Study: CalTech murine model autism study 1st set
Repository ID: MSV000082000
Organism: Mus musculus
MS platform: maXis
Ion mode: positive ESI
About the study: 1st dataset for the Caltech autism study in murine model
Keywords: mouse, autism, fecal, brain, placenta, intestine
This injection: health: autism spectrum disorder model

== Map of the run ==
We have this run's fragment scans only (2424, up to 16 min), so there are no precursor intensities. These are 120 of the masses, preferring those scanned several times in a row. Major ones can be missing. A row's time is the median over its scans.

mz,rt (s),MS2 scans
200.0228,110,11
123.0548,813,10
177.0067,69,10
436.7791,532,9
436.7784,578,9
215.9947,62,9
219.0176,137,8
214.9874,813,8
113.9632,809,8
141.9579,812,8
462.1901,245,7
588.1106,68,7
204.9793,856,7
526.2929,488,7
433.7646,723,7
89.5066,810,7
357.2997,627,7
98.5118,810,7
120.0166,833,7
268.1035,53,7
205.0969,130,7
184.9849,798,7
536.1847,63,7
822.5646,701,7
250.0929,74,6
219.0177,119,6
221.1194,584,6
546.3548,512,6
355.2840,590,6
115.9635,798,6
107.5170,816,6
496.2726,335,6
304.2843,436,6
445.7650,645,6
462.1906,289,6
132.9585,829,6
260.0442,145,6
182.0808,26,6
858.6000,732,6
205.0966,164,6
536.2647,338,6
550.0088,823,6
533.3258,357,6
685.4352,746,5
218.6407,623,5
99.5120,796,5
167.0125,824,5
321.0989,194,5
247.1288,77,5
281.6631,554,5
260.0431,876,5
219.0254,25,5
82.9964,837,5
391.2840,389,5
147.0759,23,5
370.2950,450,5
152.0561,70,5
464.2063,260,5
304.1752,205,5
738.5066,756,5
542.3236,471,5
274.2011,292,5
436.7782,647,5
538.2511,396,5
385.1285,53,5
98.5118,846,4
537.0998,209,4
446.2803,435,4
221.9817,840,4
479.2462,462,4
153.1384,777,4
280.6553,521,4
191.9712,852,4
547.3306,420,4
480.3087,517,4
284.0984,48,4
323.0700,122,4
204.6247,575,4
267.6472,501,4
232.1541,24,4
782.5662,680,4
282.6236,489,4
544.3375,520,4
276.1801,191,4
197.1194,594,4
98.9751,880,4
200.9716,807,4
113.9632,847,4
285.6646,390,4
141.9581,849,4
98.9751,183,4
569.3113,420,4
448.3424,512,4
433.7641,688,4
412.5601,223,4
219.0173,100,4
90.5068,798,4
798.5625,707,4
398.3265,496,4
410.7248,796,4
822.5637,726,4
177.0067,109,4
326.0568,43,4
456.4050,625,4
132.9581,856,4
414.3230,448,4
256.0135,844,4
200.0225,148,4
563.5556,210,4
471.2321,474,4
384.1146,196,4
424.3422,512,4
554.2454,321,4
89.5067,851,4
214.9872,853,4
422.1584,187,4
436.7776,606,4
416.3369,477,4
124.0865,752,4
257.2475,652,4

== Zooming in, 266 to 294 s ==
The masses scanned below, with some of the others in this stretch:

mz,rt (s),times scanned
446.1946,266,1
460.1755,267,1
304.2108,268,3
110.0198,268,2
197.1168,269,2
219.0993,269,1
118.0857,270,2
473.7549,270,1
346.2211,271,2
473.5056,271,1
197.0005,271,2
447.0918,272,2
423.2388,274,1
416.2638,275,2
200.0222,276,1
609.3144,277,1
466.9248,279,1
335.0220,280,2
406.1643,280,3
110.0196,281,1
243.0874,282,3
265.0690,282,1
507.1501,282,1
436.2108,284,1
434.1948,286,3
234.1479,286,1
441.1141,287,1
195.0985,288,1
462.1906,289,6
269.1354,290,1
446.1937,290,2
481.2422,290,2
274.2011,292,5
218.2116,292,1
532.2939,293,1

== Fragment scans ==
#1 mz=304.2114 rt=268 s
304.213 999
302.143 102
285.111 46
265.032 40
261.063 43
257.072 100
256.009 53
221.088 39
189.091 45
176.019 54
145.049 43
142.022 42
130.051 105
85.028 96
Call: Tentative composition C15H30NO5+. A better scan would help confirm this.

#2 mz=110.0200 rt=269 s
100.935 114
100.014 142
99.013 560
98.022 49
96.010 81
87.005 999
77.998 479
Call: Likely inorganic or metal-containing ion. A better scan would help confirm this. Confidence 0.89.

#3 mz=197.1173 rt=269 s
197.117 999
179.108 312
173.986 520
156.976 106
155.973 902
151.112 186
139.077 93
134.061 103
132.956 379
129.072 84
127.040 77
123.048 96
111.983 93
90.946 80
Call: Composition C11H17O3+; not identified further. Some main peaks are unassigned, so the spectrum may be mixed.

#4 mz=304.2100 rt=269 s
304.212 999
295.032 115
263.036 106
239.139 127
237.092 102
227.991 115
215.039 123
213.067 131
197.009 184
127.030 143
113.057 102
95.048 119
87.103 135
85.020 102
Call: Tentative composition C15H30NO5+. A better scan would help confirm this. Some main peaks are unassigned, so the spectrum may be mixed.

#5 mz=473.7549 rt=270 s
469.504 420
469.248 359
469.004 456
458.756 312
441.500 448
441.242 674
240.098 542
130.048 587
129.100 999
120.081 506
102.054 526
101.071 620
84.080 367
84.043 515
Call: Small ions: 120.081 C8H10N+, 102.054 C4H8NO2+, 101.071 C4H9N2O+, 84.080 C5H10N+.

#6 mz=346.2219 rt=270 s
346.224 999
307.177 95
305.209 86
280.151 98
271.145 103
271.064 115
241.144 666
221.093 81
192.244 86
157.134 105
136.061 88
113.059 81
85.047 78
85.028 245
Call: Ranked ion formulas (unconfirmed): C17H32NO6+ 0.18. Small ions: 85.028 C4H5O2+.

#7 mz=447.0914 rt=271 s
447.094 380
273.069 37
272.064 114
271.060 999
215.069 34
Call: C21H19O11+; most likely C21H18O11 as [M+H]+. No structure assigned. Confidence 0.90.
Possible structures for C21H18O11 [M+H]+ (probability): O=C(O)C1OC(Oc2cc(O)c3c(=O)c(-c4ccc(O)cc4)coc3c2)C(O)C(O)C1O 0.16; something else 0.84
Peak assignments: 271.060 = C15H11O5+; 447.094 = C21H19O11+ precursor

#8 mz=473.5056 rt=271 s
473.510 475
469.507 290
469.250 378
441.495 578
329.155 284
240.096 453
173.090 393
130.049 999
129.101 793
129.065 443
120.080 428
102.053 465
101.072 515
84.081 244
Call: Small ions: 130.049 C5H8NO3+, 129.065 C5H9N2O2+, 120.080 C8H10N+, 84.081 C5H10N+.

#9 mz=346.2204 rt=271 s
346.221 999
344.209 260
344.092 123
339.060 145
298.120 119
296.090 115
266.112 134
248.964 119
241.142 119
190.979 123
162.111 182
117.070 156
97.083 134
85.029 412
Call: Small ions: 117.070 C9H9+, 85.029 C4H5O2+.

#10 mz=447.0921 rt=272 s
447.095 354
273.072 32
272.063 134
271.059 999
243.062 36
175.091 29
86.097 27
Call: C21H19O11+; most likely C21H18O11 as [M+H]+. No structure assigned. A better scan would help confirm this. Confidence 0.84.
Possible structures for C21H18O11 [M+H]+ (probability): O=C(O)C1OC(Oc2cc(O)c3c(=O)c(-c4ccc(O)cc4)coc3c2)C(O)C(O)C1O 0.15; something else 0.85
Peak assignments: 271.059 = C15H11O5+; 447.095 = C21H19O11+ precursor

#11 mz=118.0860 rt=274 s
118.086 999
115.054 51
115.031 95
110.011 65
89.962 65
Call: Composition C5H12NO2+; not identified further.

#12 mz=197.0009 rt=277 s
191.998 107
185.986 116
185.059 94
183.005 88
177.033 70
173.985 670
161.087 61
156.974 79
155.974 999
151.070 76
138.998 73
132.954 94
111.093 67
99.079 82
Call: Likely inorganic or metal-containing ion. Confidence 0.80.

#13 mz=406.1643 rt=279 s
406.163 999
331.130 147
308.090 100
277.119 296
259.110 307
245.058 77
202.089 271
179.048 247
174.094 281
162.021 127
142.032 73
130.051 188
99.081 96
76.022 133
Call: Tentative composition C16H28N3O7S+. Confidence 0.58.
Possible structures for C16H27N3O7S [M+H]+ (probability): CCCC(CC=O)SCC(NC(=O)CCC(N)C(=O)O)C(=O)NCC(=O)O 0.15; CCC(=O)CC(C)SCC(NC(=O)CCC(N)C(=O)O)C(=O)NCC(=O)O 0.06; CCC(CC(C)=O)SCC(NC(=O)CCC(N)C(=O)O)C(=O)NCC(=O)O 0.05; CCCCCC(=O)NC(CCC(=O)NC(CS)C(=O)NCC(=O)O)C(=O)O 0.04; something else 0.70
Peak assignments: 76.022 = C2H6NS+; 99.081 = C6H11O+; 142.032 = C6H8NOS+; 162.021 = C5H8NO3S+; 174.094 = C8H16NOS+; 202.089 = C9H16NO2S+; 245.058 = C9H13N2O4S+; 259.110 = C11H19N2O3S+; 277.119 = C11H21N2O4S+; 308.090 = C10H18N3O6S+ (loss of C6H10O); 331.130 = C14H23N2O5S+ (loss of C2H5NO2); 406.163 = C16H28N3O7S+ precursor

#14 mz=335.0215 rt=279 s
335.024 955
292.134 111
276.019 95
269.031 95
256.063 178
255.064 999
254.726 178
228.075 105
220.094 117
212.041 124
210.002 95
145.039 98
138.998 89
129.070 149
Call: Losses from the precursor: SO3 to 255.064. Small ions: 129.070 C10H9+.

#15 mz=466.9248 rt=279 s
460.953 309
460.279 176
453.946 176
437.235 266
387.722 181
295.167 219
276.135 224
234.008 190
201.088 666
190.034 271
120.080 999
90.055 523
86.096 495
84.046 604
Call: Small ions: 90.055 C3H8NO2+, 86.096 C5H12N+.

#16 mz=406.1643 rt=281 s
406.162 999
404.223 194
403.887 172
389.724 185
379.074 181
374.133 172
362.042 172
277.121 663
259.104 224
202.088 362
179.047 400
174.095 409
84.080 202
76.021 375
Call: Losses from the precursor: C5H7NO3 to 277.121. Small ions: 84.080 C5H10N+.

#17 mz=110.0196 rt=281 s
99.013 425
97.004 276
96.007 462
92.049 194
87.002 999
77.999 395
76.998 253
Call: Likely inorganic or metal-containing ion. Confidence 0.81.

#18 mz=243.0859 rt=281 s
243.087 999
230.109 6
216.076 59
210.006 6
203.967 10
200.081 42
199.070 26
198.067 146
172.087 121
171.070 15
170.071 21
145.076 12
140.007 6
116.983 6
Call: Formula C12H10N4O2, ion [M+H]+. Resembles lumichrome (Cc1cc2nc3nc(O)nc(O)c3nc2cc1C) but not peak for peak; possibly an isomer.
Peak assignments: 145.076 = C9H9N2+ (loss of C3H2N2O2); 170.071 = C10H8N3+ (loss of C2H3NO2); 172.087 = C10H10N3+ (loss of C2HNO2); 198.067 = C11H8N3O+ (loss of CH3NO); 200.081 = C11H10N3O+ (loss of HNCO); 216.076 = C11H10N3O2+ (loss of HCN); 243.087 = C12H11N4O2+ precursor

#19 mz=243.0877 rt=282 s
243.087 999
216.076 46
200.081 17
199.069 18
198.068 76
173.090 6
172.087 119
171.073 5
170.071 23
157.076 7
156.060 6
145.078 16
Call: [M+H]+ of lumichrome (C12H10N4O2); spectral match. c12nc3cc(C)c(C)cc3nc1nc(O)nc2O Regioisomers cannot be ruled out by MS2.
Peak assignments: 170.071 = C10H8N3+ (loss of C2H3NO2); 172.087 = C10H10N3+ (loss of C2HNO2); 200.081 = C11H10N3O+ (loss of HNCO); 216.076 = C11H10N3O2+ (loss of HCN); 243.087 = C12H11N4O2+ precursor

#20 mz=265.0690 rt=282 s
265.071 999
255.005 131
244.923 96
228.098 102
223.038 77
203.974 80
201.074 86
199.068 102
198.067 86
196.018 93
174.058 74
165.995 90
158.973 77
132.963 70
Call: Elutes with scan 19, and together they fit one molecule, C12H10N4O2, as [M+H]+ there and [M+Na]+ here. That would make the ion C12H10N4NaO2+.

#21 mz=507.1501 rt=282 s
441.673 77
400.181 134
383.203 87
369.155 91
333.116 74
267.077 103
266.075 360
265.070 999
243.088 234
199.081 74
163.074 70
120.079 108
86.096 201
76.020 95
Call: Appears at about the same time as scan 19, and the two masses fit one molecule, C12H10N4O2, as [M+H]+ there and [2M+Na]+ here. [2M+Na]+ of C12H10N4O2, probably lumichrome, Cc1cc2nc3[nH]c(=O)[nH]c(=O)c3nc2cc1C. This ion alone may not settle the call. Confidence 0.86.
Peak assignments: 120.079 = C6H11NNa+; 333.116 = C14H14N8NaO+

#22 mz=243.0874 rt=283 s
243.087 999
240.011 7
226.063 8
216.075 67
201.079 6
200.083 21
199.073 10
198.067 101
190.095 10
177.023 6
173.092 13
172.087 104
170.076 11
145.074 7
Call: lumichrome, C12H10N4O2, [M+H]+, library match (level 2). SMILES Cc1cc2nc3nc(O)nc(O)c3nc2cc1C.
Peak assignments: 172.087 = C10H10N3+ (loss of C2HNO2); 216.075 = C11H10N3O2+ (loss of HCN); 243.087 = C12H11N4O2+ precursor

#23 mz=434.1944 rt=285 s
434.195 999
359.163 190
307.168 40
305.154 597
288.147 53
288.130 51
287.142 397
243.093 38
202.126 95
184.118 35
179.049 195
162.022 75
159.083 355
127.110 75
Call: C18H32N3O7S+; most likely C18H31N3O7S as [M+H]+. No structure assigned. Confidence 0.94.
Possible structures for C18H31N3O7S [M+H]+ (probability): CCCCCC(=O)CCSCC(NC(=O)CCC(N)C(=O)O)C(=O)NCC(=O)O (in silico) 0.19; something else 0.81
Peak assignments: 159.083 = C8H15OS+; 162.022 = C5H8NO3S+; 202.126 = C10H20NOS+; 287.142 = C13H23N2O3S+; 307.168 = C13H27N2O4S+; 359.163 = C16H27N2O5S+ (loss of C2H5NO2); 434.195 = C18H32N3O7S+ precursor

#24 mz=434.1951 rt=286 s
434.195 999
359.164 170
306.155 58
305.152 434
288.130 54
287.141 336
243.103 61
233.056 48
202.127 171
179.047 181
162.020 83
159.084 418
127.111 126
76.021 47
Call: C18H32N3O7S+; most likely C18H31N3O7S as [M+H]+. No structure assigned. Confidence 0.95.
Possible structures for C18H31N3O7S [M+H]+ (probability): CCCCCC(=O)CCSCC(NC(=O)CCC(N)C(=O)O)C(=O)NCC(=O)O (in silico) 0.19; something else 0.81
Peak assignments: 76.021 = C2H6NS+; 127.111 = C8H15O+; 159.084 = C8H15OS+; 179.047 = C5H11N2O3S+; 202.127 = C10H20NOS+; 233.056 = C11H9N2O4+; 243.103 = C12H19O3S+; 287.141 = C13H23N2O3S+; 288.130 = C12H20N2O6+•; 305.152 = C13H25N2O4S+; 359.164 = C16H27N2O5S+ (loss of C2H5NO2); 434.195 = C18H32N3O7S+ precursor

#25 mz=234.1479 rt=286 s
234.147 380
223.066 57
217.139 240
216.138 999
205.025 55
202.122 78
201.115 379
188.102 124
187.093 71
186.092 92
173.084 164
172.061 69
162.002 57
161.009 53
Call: Tentative composition C14H20NO2+. A better scan would help confirm this. Confidence 0.78.
Peak assignments: 173.084 = C11H11NO+•; 201.115 = C13H15NO+•; 202.122 = C13H16NO+ (loss of CH4O); 216.138 = C14H18NO+ (loss of H2O); 234.147 = C14H20NO2+ precursor

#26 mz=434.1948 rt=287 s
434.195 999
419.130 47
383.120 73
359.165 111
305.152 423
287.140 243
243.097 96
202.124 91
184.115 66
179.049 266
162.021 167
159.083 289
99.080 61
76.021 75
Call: C18H32N3O7S+; most likely C18H31N3O7S as [M+H]+. No structure assigned. Confidence 0.92.
Possible structures for C18H31N3O7S [M+H]+ (probability): CCCCCC(=O)CCSCC(NC(=O)CCC(N)C(=O)O)C(=O)NCC(=O)O (in silico) 0.19; something else 0.81
Peak assignments: 76.021 = C2H6NS+; 99.080 = C6H11O+; 159.083 = C8H15OS+; 162.021 = C5H8NO3S+; 179.049 = C13H7O+; 184.115 = C10H18NS+; 243.097 = C10H15N2O5+; 287.140 = C13H23N2O3S+; 305.152 = C13H25N2O4S+; 359.165 = C16H27N2O5S+ (loss of C2H5NO2); 434.195 = C18H32N3O7S+ precursor

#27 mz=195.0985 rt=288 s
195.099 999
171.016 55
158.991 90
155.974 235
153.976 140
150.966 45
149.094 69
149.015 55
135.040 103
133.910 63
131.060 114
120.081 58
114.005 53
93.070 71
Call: Small ions: 120.081 C8H10N+.

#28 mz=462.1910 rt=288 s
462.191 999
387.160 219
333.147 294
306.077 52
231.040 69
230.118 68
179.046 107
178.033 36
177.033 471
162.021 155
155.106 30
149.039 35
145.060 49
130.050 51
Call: C19H32N3O8S+; most likely C19H31N3O8S as [M+H]+. No structure assigned. Confidence 0.82.
Peak assignments: 130.050 = C5H8NO3+; 145.060 = C5H9N2O3+; 155.106 = C9H15O2+; 162.021 = C5H8NO3S+; 178.033 = C5H8NO6+; 230.118 = C14H16NO2+; 231.040 = C11H7N2O4+; 306.077 = C12H18O7S+•; 333.147 = C14H25N2O5S+; 387.160 = C16H25N3O8+•; 462.191 = C19H32N3O8S+ precursor

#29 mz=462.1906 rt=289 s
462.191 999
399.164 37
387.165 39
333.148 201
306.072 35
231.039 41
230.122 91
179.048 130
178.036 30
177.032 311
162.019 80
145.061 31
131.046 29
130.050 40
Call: C19H32N3O8S+; most likely C19H31N3O8S as [M+H]+. No structure assigned. Confidence 0.82. Class: Carboxylic acids and derivatives. A better scan would help confirm this.
Peak assignments: 130.050 = C5H8NO3+; 131.046 = C4H7N2O3+; 145.061 = C5H9N2O3+; 230.122 = C11H20NO2S+; 231.039 = C11H7N2O4+; 333.148 = C14H25N2O5S+; 462.191 = C19H32N3O8S+ precursor

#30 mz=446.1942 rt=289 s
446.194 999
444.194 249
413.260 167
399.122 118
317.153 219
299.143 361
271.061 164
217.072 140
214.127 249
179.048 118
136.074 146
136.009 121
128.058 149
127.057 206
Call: Losses from the precursor: C5H7NO3 to 317.153.

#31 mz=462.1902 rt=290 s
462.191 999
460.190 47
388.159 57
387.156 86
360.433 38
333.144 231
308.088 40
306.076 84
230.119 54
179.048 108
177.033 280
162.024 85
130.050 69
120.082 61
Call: Tentative composition C19H32N3O8S+. Confidence 0.58.
Peak assignments: 130.050 = C5H8NO3+; 162.024 = C8H6N2S+•; 230.119 = C11H20NO2S+; 308.088 = C10H18N3O6S+; 387.156 = C17H27N2O6S+ (loss of C2H5NO2); 462.191 = C19H32N3O8S+ precursor

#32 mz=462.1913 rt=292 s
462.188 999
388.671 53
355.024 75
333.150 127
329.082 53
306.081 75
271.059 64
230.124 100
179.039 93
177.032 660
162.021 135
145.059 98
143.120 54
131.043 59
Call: C19H32N3O8S+; most likely C19H31N3O8S as [M+H]+. No structure assigned. A better scan would help confirm this. Confidence 0.77.
Peak assignments: 162.021 = C5H8NO3S+; 179.039 = C9H9NOS+•; 271.059 = C7H15N2O7S+; 329.082 = C18H17O4S+; 462.188 = C19H32N3O8S+ precursor

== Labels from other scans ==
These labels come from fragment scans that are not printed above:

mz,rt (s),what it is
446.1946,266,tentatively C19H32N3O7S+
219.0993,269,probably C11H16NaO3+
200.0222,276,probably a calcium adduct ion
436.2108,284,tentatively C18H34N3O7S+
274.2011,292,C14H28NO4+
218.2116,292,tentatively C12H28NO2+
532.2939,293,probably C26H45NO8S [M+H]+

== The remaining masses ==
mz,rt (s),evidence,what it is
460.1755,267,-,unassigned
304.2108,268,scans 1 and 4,tentatively C15H30NO5+
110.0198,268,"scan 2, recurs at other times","probably an inorganic or metal-containing ion (perhaps background, or a peak's tail)"
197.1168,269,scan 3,probably C11H17O3+ (the spectrum may be mixed)
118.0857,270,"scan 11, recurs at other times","probably C5H12NO2+ (perhaps background, or a peak's tail)"
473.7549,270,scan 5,unassigned
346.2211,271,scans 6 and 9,unassigned
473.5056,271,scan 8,unassigned
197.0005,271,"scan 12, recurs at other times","probably an inorganic or metal-containing ion (perhaps background, or a peak's tail)"
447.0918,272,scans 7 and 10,probably C21H18O11 [M+H]+
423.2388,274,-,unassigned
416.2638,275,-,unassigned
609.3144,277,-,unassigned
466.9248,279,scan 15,unassigned
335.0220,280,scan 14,unassigned
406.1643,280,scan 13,tentatively C16H28N3O7S+
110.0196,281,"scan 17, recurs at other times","probably an inorganic or metal-containing ion (perhaps background, or a peak's tail)"
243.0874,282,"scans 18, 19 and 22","putatively lumichrome, C12H10N4O2 [M+H]+"
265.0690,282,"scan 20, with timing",probably [M+Na]+ of the molecule that gives 243.0874 (putatively lumichrome)
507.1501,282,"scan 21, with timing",probably [2M+Na]+ of the molecule that gives 243.0874 (putatively lumichrome)
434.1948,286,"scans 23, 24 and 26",probably C18H31N3O7S [M+H]+
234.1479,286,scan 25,tentatively C14H20NO2+
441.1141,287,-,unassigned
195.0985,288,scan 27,unassigned
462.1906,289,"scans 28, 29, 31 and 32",probably C19H31N3O8S [M+H]+
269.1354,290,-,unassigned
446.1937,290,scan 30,unassigned
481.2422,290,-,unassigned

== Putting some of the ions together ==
- At 282 s, 3 masses probably come from one molecule, putatively lumichrome (C12H10N4O2): 243.0874 [M+H]+, 265.0690 [M+Na]+ and 507.1501 [2M+Na]+.